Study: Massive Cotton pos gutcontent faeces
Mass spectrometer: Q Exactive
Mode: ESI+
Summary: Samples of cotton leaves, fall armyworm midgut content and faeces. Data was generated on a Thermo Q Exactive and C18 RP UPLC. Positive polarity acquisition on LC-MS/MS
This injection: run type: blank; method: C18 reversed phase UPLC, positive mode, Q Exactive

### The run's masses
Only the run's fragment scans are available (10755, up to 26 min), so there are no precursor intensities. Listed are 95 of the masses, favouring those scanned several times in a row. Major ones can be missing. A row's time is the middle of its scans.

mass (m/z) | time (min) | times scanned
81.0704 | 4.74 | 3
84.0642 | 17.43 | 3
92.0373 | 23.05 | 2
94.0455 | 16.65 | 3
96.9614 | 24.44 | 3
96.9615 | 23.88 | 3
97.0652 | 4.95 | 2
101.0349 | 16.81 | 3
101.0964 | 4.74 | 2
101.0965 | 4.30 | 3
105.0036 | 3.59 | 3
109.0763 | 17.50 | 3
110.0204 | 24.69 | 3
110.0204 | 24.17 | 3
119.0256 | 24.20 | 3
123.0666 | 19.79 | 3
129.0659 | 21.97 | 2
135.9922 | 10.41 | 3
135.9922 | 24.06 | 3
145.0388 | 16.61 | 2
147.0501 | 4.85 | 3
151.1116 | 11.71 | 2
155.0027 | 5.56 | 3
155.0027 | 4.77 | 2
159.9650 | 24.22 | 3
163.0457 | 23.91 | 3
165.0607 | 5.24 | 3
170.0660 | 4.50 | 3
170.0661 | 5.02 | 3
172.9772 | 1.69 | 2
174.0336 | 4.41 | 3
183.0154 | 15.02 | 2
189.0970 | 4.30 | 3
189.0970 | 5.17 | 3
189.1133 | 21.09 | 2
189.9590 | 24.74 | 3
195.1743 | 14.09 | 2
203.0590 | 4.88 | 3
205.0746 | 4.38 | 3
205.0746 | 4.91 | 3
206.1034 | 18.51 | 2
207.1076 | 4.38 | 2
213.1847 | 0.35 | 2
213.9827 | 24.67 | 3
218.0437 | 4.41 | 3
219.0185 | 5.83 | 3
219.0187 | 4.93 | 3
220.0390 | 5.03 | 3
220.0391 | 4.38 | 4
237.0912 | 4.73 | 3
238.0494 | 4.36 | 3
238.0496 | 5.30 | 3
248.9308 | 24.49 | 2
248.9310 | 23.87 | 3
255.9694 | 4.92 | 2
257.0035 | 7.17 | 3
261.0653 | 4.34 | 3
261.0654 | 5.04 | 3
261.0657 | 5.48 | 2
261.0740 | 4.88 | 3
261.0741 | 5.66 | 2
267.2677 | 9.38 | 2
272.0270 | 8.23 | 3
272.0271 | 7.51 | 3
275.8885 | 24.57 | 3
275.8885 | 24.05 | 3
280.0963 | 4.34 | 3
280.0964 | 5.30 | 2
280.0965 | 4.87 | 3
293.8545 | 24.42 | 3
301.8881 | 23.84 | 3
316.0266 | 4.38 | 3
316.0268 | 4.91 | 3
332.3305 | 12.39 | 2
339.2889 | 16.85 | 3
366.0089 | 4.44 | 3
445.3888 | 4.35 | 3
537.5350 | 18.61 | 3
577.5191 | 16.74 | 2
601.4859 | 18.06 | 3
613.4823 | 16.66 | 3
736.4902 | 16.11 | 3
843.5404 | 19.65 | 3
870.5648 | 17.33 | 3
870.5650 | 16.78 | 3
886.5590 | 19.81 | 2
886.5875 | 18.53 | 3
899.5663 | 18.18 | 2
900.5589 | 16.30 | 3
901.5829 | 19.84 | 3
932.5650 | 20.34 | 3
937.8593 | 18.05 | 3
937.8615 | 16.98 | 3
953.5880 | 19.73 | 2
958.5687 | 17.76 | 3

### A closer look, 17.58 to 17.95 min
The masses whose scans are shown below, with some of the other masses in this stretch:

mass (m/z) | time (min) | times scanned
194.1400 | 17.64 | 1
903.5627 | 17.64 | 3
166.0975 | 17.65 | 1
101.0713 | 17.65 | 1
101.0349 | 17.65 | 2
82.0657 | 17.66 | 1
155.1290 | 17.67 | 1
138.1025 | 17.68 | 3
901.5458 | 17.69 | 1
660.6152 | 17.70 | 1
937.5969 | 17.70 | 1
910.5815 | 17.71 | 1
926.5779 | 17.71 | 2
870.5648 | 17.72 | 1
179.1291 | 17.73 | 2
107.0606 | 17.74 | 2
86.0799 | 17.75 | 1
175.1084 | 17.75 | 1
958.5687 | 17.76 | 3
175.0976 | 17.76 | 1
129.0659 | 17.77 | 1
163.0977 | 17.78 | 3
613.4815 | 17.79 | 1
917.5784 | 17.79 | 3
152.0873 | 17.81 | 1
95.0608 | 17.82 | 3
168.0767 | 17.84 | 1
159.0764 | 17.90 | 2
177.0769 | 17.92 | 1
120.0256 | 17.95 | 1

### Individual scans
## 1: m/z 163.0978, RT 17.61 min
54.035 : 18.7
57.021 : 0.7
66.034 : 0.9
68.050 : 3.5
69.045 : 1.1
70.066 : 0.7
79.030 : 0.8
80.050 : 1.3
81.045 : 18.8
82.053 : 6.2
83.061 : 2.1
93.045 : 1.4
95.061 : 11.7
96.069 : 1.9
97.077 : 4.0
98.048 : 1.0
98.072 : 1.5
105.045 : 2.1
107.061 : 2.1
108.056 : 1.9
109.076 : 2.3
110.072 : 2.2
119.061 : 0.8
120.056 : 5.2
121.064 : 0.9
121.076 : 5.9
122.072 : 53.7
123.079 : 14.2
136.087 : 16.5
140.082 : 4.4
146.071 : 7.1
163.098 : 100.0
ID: Assigned ions: 122.072 C6H8N3+, 81.045 C4H5N2+, 54.035 C3H4N+. Composition C8H11N4+; not identified further. (p = 1.00)

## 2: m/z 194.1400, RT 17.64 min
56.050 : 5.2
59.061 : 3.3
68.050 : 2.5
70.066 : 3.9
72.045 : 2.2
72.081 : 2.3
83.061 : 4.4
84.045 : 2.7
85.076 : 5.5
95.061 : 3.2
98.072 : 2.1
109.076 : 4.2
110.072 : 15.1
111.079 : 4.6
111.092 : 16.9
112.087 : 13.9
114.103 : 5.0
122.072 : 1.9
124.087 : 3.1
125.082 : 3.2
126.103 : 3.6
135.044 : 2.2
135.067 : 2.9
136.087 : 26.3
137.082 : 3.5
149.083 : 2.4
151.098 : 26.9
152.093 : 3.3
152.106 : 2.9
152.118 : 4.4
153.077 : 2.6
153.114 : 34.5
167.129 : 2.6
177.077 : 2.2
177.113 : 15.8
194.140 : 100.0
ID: Peaks explained: 153.114 C7H13N4+, 151.098 C7H11N4+, 136.087 C7H10N3+, 111.092 C6H11N2+. Composition C9H16N5+; not identified further. (p = 1.00)

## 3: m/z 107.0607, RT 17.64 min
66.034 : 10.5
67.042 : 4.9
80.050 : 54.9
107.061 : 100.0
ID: Peaks explained: 80.050 C5H6N+, 66.034 C4H4N+. Likely formula C6H6N2 ([M+H]+, ion C6H7N2+). (p = 0.92).
Structure candidates for C6H6N2 [M+H]+, most likely first: hex-3-enedinitrile, N#CCC=CCC#N 0.08 | 2-Methyleneglutaronitrile, C=C(C#N)CCC#N 0.03 | other 0.89

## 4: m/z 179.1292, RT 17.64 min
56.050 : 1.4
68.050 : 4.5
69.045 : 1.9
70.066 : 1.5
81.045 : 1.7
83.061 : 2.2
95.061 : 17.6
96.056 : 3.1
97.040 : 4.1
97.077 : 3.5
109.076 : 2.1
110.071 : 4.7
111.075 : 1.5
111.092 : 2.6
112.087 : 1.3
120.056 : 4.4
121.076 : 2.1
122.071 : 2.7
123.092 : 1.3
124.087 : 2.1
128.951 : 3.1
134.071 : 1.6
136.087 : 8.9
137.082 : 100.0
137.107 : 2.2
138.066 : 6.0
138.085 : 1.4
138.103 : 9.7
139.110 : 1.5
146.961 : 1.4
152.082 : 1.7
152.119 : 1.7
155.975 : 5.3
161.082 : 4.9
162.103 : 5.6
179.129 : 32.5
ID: Fragments: 137.082 C6H9N4+, 95.061 C5H7N2+. Composition C9H15N4+; not identified further. (p = 0.99)

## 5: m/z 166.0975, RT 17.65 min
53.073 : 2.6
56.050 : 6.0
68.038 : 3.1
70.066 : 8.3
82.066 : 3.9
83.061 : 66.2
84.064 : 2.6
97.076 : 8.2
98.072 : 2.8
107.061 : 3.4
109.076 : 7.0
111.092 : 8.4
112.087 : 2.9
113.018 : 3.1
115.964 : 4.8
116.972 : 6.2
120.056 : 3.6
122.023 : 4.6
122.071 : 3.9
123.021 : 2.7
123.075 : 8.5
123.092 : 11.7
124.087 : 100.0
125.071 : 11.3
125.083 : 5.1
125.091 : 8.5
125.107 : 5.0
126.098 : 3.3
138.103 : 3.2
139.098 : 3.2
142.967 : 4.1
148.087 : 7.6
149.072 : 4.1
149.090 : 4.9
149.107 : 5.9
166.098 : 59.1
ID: Peaks explained: 125.071 C6H9N2O+, 124.087 C6H10N3+, 123.092 C7H11N2+, 111.092 C6H11N2+, 83.061 C4H7N2+, 70.066 C4H8N+. Likely formula C8H11N3O ([M+H]+, ion C8H12N3O+). (p = 0.92).
Structure candidates for C8H11N3O [M+H]+, most likely first: N-(2,5-dimethylpyrimidin-4-yl)acetamide, CC(=O)Nc1nc(C)ncc1C (in silico) 0.07 | CC(=O)Nc1cnc(C)nc1C (in silico) 0.04 | other 0.89

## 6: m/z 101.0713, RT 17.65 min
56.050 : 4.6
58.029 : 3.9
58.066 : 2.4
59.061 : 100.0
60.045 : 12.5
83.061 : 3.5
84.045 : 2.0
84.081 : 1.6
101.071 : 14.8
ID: Peaks explained: 60.045 C2H6NO+, 59.061 C2H7N2+. Composition C4H9N2O+; not identified further. (p = 0.95)

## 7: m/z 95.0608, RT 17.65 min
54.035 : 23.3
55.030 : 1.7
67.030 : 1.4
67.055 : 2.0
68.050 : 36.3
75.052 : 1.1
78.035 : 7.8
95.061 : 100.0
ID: Fragments: 78.035 C5H4N+, 68.050 C4H6N+, 55.030 C2H3N2+, 54.035 C3H4N+. Composition C5H7N2+; not identified further. (p = 1.00) Likely class: Organonitrogen compounds.

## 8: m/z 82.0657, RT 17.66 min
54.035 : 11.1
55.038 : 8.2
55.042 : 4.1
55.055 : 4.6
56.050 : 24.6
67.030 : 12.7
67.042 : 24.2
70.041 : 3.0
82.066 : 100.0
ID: Mass differences fit HCN to 55.055, C2H4 to 54.035. Likely formula C5H7N ([M+H]+, ion C5H8N+). (p = 0.78)

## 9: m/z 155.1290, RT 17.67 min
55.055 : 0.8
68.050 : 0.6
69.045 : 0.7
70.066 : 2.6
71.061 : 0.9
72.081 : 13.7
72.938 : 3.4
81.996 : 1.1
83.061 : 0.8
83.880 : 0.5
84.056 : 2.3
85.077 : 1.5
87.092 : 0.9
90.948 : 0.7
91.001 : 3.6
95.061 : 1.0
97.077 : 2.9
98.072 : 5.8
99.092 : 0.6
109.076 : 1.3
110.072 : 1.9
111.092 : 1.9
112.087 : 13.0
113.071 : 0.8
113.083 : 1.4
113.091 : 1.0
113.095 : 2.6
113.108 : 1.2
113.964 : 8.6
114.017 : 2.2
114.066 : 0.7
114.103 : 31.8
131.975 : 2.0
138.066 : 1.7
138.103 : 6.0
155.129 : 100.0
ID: Composition C7H15N4+; not identified further. (p = 0.99)

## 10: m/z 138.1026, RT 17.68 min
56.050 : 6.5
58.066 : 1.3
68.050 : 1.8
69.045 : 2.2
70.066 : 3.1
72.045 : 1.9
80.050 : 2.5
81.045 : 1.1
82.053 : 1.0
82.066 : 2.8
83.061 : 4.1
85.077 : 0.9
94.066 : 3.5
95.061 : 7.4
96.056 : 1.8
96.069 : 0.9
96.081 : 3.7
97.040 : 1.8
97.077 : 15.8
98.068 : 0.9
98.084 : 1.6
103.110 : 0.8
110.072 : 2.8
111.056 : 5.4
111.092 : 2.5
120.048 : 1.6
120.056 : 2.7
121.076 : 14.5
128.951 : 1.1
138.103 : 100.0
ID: Assigned product ions: 121.076 C7H9N2+, 97.077 C5H9N2+. Composition C7H12N3+; not identified further. (p = 1.00)

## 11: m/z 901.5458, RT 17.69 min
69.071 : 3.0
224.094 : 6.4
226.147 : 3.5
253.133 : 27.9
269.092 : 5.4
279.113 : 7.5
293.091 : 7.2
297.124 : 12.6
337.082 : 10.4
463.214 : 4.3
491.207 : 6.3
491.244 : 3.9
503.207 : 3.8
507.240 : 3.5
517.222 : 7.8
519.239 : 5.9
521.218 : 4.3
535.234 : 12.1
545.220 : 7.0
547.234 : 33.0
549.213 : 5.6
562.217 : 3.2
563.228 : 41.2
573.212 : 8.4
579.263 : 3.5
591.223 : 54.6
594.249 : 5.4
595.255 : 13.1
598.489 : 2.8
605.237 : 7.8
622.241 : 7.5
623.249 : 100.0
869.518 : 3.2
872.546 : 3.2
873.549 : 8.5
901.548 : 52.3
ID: Likely formula C55H72N4O7 ([M+H]+, ion C55H73N4O7+).

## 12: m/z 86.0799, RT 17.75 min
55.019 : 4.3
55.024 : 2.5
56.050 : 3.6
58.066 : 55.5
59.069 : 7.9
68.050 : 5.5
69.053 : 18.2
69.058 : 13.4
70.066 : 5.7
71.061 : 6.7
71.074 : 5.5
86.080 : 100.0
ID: Mass differences fit NH3 to 69.053.

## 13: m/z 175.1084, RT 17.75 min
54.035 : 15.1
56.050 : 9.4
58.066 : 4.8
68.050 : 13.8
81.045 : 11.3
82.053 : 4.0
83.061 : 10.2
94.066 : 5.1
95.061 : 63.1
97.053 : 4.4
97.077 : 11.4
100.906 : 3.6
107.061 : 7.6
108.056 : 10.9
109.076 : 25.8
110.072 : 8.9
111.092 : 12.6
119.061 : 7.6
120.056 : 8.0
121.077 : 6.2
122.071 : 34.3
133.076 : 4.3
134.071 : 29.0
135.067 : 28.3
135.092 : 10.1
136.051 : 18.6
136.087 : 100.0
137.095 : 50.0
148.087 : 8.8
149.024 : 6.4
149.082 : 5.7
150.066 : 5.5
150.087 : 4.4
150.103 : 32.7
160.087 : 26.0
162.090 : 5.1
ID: Mass differences fit CH2O2 + H2O to 111.092. Fragments with one fitting formula: 134.071 C7H8N3+, 111.092 C6H11N2+, 109.076 C6H9N2+, 68.050 C4H6N+, 54.035 C3H4N+.

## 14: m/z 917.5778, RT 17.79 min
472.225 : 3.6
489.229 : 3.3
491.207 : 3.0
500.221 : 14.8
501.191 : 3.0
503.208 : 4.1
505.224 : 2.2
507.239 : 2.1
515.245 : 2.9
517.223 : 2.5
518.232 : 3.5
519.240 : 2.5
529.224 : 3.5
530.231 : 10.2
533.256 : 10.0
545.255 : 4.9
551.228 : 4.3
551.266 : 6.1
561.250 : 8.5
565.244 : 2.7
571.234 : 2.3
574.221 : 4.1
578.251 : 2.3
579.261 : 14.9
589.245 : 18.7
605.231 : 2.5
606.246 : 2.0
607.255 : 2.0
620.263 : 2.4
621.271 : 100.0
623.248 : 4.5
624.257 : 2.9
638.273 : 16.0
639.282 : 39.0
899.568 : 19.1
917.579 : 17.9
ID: Fragment formulas: 899.568 C56H75N4O6+, 639.282 C36H39N4O7+, 621.271 C36H37N4O6+, 589.245 C35H33N4O5+, 579.261 C34H35N4O5+, 500.221 C29H30N3O5+. Best ion formula, uncertain: C56H77N4O7+. (p = 0.53)

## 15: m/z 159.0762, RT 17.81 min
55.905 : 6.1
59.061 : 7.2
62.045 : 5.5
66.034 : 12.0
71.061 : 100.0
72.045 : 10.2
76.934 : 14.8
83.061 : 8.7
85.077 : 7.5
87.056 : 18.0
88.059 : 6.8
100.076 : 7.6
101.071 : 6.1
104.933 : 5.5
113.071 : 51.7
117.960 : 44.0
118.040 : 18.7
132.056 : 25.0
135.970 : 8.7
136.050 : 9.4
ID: Mass differences fit CH2O2 to 113.071. Fragments with one fitting formula: 113.071 C5H9N2O+, 87.056 C3H7N2O+, 72.045 C3H6NO+, 71.061 C3H7N2+, 66.034 C4H4N+.

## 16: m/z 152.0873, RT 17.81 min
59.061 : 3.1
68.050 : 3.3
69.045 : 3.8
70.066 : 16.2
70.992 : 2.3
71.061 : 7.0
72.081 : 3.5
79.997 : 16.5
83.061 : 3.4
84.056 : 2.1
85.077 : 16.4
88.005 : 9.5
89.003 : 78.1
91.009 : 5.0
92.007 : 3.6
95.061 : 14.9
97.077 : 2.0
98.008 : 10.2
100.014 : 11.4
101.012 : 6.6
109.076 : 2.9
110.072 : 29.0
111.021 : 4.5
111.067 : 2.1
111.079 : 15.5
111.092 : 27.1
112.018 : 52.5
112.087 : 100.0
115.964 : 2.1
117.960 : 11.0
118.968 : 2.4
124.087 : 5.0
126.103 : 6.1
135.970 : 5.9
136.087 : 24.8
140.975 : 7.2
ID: No annotation.

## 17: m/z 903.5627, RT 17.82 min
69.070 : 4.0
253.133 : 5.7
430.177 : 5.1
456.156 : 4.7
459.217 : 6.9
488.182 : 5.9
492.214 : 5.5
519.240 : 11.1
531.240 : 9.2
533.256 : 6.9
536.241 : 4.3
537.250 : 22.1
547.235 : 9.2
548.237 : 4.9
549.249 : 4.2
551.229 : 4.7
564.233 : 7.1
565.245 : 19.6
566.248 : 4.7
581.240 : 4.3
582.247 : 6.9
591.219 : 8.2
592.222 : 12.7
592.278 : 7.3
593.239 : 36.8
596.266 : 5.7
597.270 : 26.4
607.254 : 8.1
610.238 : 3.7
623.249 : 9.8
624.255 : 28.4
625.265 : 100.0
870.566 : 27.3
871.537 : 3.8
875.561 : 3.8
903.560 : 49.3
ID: Best ion formula, uncertain: C55H75N4O7+. This spectrum alone may not be enough to confirm it.

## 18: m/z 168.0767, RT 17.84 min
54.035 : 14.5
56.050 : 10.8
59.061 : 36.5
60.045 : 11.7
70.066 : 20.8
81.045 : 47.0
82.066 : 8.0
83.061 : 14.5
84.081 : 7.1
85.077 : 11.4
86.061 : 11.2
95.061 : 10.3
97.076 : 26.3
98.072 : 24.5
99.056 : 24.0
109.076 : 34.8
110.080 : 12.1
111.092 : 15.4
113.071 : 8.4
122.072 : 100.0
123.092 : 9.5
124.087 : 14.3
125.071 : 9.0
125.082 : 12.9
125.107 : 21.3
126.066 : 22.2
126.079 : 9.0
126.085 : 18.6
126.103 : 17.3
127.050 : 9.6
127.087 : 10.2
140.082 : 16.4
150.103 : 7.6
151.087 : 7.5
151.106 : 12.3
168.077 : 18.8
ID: Mass differences fit CO to 140.082, C2H2O to 126.066, CO2 to 124.087, CH2O2 to 122.072. Assigned ions: 122.072 C6H8N3+, 109.076 C6H9N2+, 81.045 C4H5N2+, 59.061 C2H7N2+. Likely formula C7H9N3O2 ([M+H]+, ion C7H10N3O2+). (p = 0.73).
Structure candidates for C7H9N3O2 [M+H]+, most likely first: 2-(4-amino-2-methylpyrimidin-5-yl)acetic acid, Cc1ncc(CC(=O)O)c(N)n1 0.17 | Spinacine, O=C(O)C1Cc2[nH]cnc2CN1 0.05 | other 0.78

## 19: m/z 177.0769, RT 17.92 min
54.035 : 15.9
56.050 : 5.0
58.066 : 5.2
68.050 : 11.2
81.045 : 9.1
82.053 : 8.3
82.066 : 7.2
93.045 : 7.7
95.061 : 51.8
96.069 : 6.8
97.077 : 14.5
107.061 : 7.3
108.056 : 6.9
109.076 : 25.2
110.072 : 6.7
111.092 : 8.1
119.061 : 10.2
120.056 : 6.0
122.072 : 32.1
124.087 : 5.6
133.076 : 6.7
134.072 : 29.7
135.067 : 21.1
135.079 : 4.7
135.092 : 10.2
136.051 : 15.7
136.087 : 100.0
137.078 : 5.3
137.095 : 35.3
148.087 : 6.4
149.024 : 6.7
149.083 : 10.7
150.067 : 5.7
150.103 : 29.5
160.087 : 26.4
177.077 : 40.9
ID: Mass differences fit CO to 149.083, C2H2O to 135.067, HNCO to 134.072. Fragments: 122.072 C6H8N3+, 95.061 C5H7N2+. Composition C8H9N4O+; not identified further. (p = 0.93)

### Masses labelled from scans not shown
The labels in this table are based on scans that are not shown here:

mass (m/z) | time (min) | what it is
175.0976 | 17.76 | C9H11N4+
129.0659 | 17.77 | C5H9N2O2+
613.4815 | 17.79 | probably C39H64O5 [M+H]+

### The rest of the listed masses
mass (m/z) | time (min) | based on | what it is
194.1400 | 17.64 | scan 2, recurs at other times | C9H16N5+ (perhaps background, or a peak's tail)
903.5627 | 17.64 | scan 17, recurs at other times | tentatively C55H75N4O7+ (perhaps background, or a peak's tail)
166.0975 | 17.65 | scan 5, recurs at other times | probably C8H11N3O [M+H]+ (perhaps background, or a peak's tail)
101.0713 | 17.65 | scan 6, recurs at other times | C4H9N2O+ (perhaps background, or a peak's tail)
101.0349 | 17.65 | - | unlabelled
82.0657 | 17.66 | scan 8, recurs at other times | probably C5H7N [M+H]+ (perhaps background, or a peak's tail)
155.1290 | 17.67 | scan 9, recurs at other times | C7H15N4+ (perhaps background, or a peak's tail)
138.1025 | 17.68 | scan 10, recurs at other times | C7H12N3+ (perhaps background, or a peak's tail)
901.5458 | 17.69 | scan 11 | probably C55H72N4O7 [M+H]+
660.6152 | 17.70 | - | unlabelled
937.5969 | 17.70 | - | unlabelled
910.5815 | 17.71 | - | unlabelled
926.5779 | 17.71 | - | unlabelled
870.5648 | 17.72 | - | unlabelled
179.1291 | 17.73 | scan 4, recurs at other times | C9H15N4+ (perhaps background, or a peak's tail)
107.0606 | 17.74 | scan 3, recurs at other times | probably C6H6N2 [M+H]+ (perhaps background, or a peak's tail)
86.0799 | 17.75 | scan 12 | unlabelled
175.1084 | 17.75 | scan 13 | unlabelled
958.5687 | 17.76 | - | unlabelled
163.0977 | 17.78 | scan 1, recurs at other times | C8H11N4+ (perhaps background, or a peak's tail)
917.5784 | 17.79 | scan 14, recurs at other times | tentatively C56H77N4O7+ (perhaps background, or a peak's tail)
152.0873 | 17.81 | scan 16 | unlabelled
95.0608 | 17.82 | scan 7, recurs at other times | C5H7N2+ (perhaps background, or a peak's tail)
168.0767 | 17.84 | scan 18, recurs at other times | probably C7H9N3O2 [M+H]+ (perhaps background, or a peak's tail)
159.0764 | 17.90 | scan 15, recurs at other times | unlabelled (perhaps background, or a peak's tail)
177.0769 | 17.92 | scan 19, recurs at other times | C8H9N4O+ (perhaps background, or a peak's tail)
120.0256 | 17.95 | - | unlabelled